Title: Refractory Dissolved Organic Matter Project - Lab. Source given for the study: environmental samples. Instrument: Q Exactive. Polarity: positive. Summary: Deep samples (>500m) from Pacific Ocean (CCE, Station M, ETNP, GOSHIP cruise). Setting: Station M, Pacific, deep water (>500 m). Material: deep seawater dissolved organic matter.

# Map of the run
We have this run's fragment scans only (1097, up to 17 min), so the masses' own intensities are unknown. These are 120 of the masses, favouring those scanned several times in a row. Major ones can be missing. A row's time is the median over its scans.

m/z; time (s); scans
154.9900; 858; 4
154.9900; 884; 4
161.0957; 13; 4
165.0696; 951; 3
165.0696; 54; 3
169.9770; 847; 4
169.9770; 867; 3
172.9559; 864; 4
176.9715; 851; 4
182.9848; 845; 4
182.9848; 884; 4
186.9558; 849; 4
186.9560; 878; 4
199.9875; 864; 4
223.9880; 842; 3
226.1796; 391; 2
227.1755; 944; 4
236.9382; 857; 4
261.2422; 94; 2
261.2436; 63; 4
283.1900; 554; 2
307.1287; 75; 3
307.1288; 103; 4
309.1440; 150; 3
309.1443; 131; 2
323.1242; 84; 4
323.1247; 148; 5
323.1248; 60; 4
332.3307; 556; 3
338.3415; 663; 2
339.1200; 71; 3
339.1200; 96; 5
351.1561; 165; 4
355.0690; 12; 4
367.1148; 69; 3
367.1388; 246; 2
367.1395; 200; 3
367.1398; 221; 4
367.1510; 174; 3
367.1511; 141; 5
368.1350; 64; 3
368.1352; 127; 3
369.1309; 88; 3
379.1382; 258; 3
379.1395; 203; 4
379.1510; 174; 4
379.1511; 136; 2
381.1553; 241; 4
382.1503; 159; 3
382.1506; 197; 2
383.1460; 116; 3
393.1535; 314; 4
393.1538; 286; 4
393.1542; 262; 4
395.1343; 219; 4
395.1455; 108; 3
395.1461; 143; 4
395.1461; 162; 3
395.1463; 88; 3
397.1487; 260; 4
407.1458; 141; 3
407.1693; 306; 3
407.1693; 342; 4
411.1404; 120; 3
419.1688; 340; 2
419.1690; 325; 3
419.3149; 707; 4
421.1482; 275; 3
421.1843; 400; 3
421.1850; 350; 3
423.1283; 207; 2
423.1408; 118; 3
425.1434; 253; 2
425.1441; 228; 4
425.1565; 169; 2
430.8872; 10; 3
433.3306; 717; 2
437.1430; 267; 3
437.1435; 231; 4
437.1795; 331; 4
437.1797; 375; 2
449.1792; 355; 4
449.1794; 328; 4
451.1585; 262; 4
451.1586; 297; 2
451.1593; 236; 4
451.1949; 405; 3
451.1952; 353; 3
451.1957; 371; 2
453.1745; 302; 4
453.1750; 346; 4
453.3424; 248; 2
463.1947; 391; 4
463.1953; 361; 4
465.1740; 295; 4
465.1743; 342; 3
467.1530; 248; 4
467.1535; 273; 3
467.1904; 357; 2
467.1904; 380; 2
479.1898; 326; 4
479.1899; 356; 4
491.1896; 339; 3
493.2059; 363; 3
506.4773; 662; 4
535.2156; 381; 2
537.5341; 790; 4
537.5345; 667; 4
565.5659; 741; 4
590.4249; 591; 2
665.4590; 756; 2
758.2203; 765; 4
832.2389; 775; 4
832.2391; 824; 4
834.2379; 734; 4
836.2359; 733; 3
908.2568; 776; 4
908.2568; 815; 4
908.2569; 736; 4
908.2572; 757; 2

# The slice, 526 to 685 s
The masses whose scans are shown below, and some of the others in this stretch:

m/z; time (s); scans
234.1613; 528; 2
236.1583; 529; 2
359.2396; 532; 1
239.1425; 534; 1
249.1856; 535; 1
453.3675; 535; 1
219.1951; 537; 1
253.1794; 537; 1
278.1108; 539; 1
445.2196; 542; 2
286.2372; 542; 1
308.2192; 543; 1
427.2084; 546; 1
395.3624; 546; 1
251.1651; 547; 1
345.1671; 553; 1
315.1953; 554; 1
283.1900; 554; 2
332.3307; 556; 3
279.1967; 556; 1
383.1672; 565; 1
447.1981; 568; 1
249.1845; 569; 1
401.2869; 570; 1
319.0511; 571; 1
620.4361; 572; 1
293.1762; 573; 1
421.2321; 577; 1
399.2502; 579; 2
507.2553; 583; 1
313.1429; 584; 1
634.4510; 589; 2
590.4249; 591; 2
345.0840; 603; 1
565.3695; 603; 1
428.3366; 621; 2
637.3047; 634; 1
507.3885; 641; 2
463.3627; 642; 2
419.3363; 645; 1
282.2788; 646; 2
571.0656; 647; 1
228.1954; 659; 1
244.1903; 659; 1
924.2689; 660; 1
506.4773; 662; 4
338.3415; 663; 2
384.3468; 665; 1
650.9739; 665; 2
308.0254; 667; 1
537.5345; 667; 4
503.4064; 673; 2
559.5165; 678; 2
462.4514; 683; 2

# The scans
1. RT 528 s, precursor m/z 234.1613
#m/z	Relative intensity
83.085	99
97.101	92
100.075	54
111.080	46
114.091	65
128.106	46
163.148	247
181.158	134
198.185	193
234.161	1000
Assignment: Best ion formula, uncertain: C12H25ClNO+.
Annotated peaks: m/z 83.085 C6H11+; m/z 97.101 C7H13+; m/z 100.075 C5H10NO+; m/z 111.080 C7H11O+; m/z 114.091 C6H12NO+; m/z 128.106 C7H14NO+; m/z 198.185 C12H24NO+ (HCl lost); m/z 234.161 precursor

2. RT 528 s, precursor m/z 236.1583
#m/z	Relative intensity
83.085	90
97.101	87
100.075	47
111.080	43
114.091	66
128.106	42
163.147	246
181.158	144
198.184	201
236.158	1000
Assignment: Best ion formula, uncertain: C12H25ClNO+. What was isolated is the M+2 isotope of that ion.

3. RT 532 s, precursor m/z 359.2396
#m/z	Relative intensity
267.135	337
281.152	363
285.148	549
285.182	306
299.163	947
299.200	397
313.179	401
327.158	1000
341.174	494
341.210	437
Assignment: Reads as calcium adduct ion (CaC17H39N2OS+).

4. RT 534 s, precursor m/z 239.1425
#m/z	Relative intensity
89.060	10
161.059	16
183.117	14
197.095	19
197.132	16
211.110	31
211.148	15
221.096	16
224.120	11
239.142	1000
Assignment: Best ion formula, uncertain: C17H19O+.
Annotated peaks: m/z 183.117 C14H15+ (C3H4O lost); m/z 197.095 C14H13O+ (C3H6 lost); m/z 197.132 C15H17+ (C2H2O lost); m/z 211.110 C15H15O+ (C2H4 lost); m/z 211.148 C16H19+ (CO lost); m/z 224.120 C16H16O+•; m/z 239.142 precursor

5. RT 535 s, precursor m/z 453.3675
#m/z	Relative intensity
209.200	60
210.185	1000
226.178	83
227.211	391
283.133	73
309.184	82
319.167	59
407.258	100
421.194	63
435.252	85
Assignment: Best ion formula, uncertain: C26H49N2O4+.
Annotated peaks: m/z 209.200 C13H25N2+; m/z 210.185 C13H24NO+; m/z 227.211 C13H27N2O+

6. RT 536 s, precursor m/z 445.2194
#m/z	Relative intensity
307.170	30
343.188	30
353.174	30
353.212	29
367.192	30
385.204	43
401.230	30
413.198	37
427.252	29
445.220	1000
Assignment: Best ion formula, uncertain: C23H34NaO7+.

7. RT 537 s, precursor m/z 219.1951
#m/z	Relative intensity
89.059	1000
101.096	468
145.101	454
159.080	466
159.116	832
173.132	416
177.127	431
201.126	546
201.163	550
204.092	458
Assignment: Best ion formula, uncertain: C12H27O3+.

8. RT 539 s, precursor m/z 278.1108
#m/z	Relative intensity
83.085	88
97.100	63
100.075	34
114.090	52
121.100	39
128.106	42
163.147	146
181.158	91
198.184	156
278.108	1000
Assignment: Low-mass fragments fit 97.100 C7H13+, 83.085 C6H11+. Formula: undetermined. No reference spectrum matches.

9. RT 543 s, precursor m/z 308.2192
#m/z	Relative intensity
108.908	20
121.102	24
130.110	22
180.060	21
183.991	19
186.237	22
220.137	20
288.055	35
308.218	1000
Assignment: The ion is C16H31NNaO3+. Another ion of the same compound would help confirm this.

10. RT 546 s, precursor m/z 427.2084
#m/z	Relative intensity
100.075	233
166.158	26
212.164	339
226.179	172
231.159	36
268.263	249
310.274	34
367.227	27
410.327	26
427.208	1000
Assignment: Low-mass fragments fit 166.158 C11H20N+, 100.075 C5H10NO+. Formula: undetermined. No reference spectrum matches.

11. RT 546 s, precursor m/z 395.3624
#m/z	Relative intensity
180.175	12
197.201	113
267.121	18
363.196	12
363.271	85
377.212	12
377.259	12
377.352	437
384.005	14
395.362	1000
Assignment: The ion is C24H47N2O2+. A better scan would help confirm this.
Annotated peaks: m/z 197.201 C12H25N2+; m/z 377.352 C24H45N2O+ (H2O lost); m/z 395.362 precursor

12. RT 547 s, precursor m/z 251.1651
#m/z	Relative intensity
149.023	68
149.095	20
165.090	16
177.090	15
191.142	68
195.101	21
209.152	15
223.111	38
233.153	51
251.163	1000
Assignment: Likely formula C15H22O3 ([M+H]+, ion C15H23O3+).
Annotated peaks: m/z 149.095 C10H13O+; m/z 165.090 C10H13O2+ (C5H10O lost); m/z 177.090 C11H13O2+ (C4H10O lost); m/z 191.142 C13H19O+ (C2H4O2 lost); m/z 195.101 C11H15O3+ (C4H8 lost); m/z 209.152 C13H21O2+ (C2H2O lost); m/z 233.153 C15H21O2+ (H2O lost); m/z 251.163 precursor

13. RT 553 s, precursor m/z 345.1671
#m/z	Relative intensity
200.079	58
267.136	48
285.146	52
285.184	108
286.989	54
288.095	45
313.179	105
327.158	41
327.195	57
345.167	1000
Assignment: Best ion formula, uncertain: C18H26NaO5+.

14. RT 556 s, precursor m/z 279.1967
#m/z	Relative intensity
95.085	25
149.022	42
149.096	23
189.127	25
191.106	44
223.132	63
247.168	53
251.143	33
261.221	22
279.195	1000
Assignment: Low-mass fragments fit 149.096 C10H13O+, 95.085 C7H11+. Formula: undetermined. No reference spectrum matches.

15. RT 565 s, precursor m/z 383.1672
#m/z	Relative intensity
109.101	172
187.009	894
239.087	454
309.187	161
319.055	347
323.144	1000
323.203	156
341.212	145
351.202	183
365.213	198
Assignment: Best ion formula, uncertain: C17H28NaO8+.

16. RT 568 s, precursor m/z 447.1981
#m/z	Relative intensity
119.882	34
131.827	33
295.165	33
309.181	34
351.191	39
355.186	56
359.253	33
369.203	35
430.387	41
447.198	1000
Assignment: The ion is C22H32NaO8+.

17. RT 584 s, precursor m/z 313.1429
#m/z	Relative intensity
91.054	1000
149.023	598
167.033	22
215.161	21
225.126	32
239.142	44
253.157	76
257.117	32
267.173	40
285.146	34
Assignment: The ion is C19H21O4+.
Annotated peaks: m/z 91.054 C7H7+; m/z 149.023 C8H5O3+; m/z 239.142 C17H19O+ (C2H2O3 lost)

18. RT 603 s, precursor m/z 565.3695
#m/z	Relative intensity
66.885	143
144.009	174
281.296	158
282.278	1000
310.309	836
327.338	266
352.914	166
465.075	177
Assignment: Formula candidates: C27H53N2O10+, score 0.09. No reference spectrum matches.

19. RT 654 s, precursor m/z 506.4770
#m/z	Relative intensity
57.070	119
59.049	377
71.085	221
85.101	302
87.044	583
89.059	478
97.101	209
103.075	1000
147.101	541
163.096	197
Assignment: Low-mass fragments fit 163.096 C7H15O4+, 147.101 C7H15O3+, 103.075 C5H11O2+, 97.101 C7H13+, 89.059 C4H9O2+, 87.044 C4H7O2+, 85.101 C6H13+, 71.085 C5H11+, 59.049 C3H7O+, 57.070 C4H9+. Formula: undetermined. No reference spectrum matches.

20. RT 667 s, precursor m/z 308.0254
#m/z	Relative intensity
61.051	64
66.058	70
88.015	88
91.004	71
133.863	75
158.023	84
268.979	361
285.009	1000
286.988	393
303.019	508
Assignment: Likely siloxane background ion.

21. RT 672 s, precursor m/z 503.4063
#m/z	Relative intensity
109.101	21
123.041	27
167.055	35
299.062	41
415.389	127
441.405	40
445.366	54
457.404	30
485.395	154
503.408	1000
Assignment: Likely formula C30H56O4 ([M+Na]+, ion C30H56NaO4+).
Annotated peaks: m/z 109.101 C8H13+; m/z 123.041 C5H8NaO2+; m/z 415.389 C27H52NaO+ (C3H4O3 lost); m/z 441.405 C29H54NaO+ (CH2O3 lost); m/z 485.395 C30H54NaO3+ (H2O lost); m/z 503.408 precursor

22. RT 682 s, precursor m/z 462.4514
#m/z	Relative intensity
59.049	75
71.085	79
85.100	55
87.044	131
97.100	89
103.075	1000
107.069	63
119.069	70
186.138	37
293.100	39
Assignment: Low-mass fragments fit 119.069 C5H11O3+, 107.069 C4H11O3+, 103.075 C5H11O2+, 97.100 C7H13+, 87.044 C4H7O2+, 85.100 C6H13+, 71.085 C5H11+, 59.049 C3H7O+. Formula: undetermined. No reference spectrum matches.

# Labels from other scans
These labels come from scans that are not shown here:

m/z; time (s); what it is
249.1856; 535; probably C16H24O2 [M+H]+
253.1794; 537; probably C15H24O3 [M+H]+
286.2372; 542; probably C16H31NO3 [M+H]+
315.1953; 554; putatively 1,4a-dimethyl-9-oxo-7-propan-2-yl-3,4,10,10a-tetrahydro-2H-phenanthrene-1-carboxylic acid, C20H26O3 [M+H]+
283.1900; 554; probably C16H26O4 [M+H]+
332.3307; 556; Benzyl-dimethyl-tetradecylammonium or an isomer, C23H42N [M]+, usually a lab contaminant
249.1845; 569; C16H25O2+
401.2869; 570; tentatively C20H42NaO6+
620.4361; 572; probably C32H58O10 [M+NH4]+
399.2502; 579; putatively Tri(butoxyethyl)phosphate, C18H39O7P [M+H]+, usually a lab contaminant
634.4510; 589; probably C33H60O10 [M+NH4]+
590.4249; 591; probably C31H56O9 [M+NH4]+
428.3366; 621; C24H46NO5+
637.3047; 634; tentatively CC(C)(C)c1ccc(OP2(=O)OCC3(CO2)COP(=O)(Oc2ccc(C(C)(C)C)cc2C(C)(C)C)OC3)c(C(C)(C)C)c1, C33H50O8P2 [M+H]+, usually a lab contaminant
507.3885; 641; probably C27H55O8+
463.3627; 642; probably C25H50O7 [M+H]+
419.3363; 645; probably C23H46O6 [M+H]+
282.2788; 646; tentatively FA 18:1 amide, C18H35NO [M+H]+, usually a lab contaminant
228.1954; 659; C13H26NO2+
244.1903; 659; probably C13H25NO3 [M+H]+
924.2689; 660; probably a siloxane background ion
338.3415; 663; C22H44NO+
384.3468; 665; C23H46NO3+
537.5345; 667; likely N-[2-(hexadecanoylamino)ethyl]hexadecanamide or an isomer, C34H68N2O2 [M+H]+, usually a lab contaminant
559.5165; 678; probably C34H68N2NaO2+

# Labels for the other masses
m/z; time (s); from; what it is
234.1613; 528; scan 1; tentatively C12H25ClNO+
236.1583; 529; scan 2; perhaps an isotope peak of C12H25ClNO+
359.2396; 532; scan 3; probably a calcium adduct ion
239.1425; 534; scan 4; tentatively C17H19O+
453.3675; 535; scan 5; tentatively C26H49N2O4+
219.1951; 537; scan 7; tentatively C12H27O3+
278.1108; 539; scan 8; unknown
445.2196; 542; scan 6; tentatively C23H34NaO7+
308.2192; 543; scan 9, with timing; probably [M+Na]+ of the molecule that gives 286.2372 (C16H31NO3)
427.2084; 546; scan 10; unknown
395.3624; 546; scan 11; probably C24H47N2O2+
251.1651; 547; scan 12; probably C15H22O3 [M+H]+
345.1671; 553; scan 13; tentatively C18H26NaO5+
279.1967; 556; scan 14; unknown
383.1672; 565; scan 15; tentatively C17H28NaO8+
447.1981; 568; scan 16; probably C22H32NaO8+
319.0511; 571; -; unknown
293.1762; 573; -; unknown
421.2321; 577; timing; probably [M+Na]+ of the molecule that gives 399.2502 (putatively Tri(butoxyethyl)phosphate), usually a lab contaminant
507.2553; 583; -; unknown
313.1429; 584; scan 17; C19H21O4+
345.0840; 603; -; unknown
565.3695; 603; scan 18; unknown
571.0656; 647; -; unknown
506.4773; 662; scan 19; unknown
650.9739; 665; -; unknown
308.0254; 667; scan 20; probably a siloxane background ion
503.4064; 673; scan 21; probably C30H56O4 [M+Na]+
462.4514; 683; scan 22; unknown

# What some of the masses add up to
- At 542 s, 2 masses probably come from one molecule, C16H31NO3: 286.2372 [M+H]+ and 308.2192 [M+Na]+.
- At 579 s, 2 masses probably come from one molecule, putatively Tri(butoxyethyl)phosphate (C18H39O7P), usually a lab contaminant: 399.2502 [M+H]+ and 421.2321 [M+Na]+.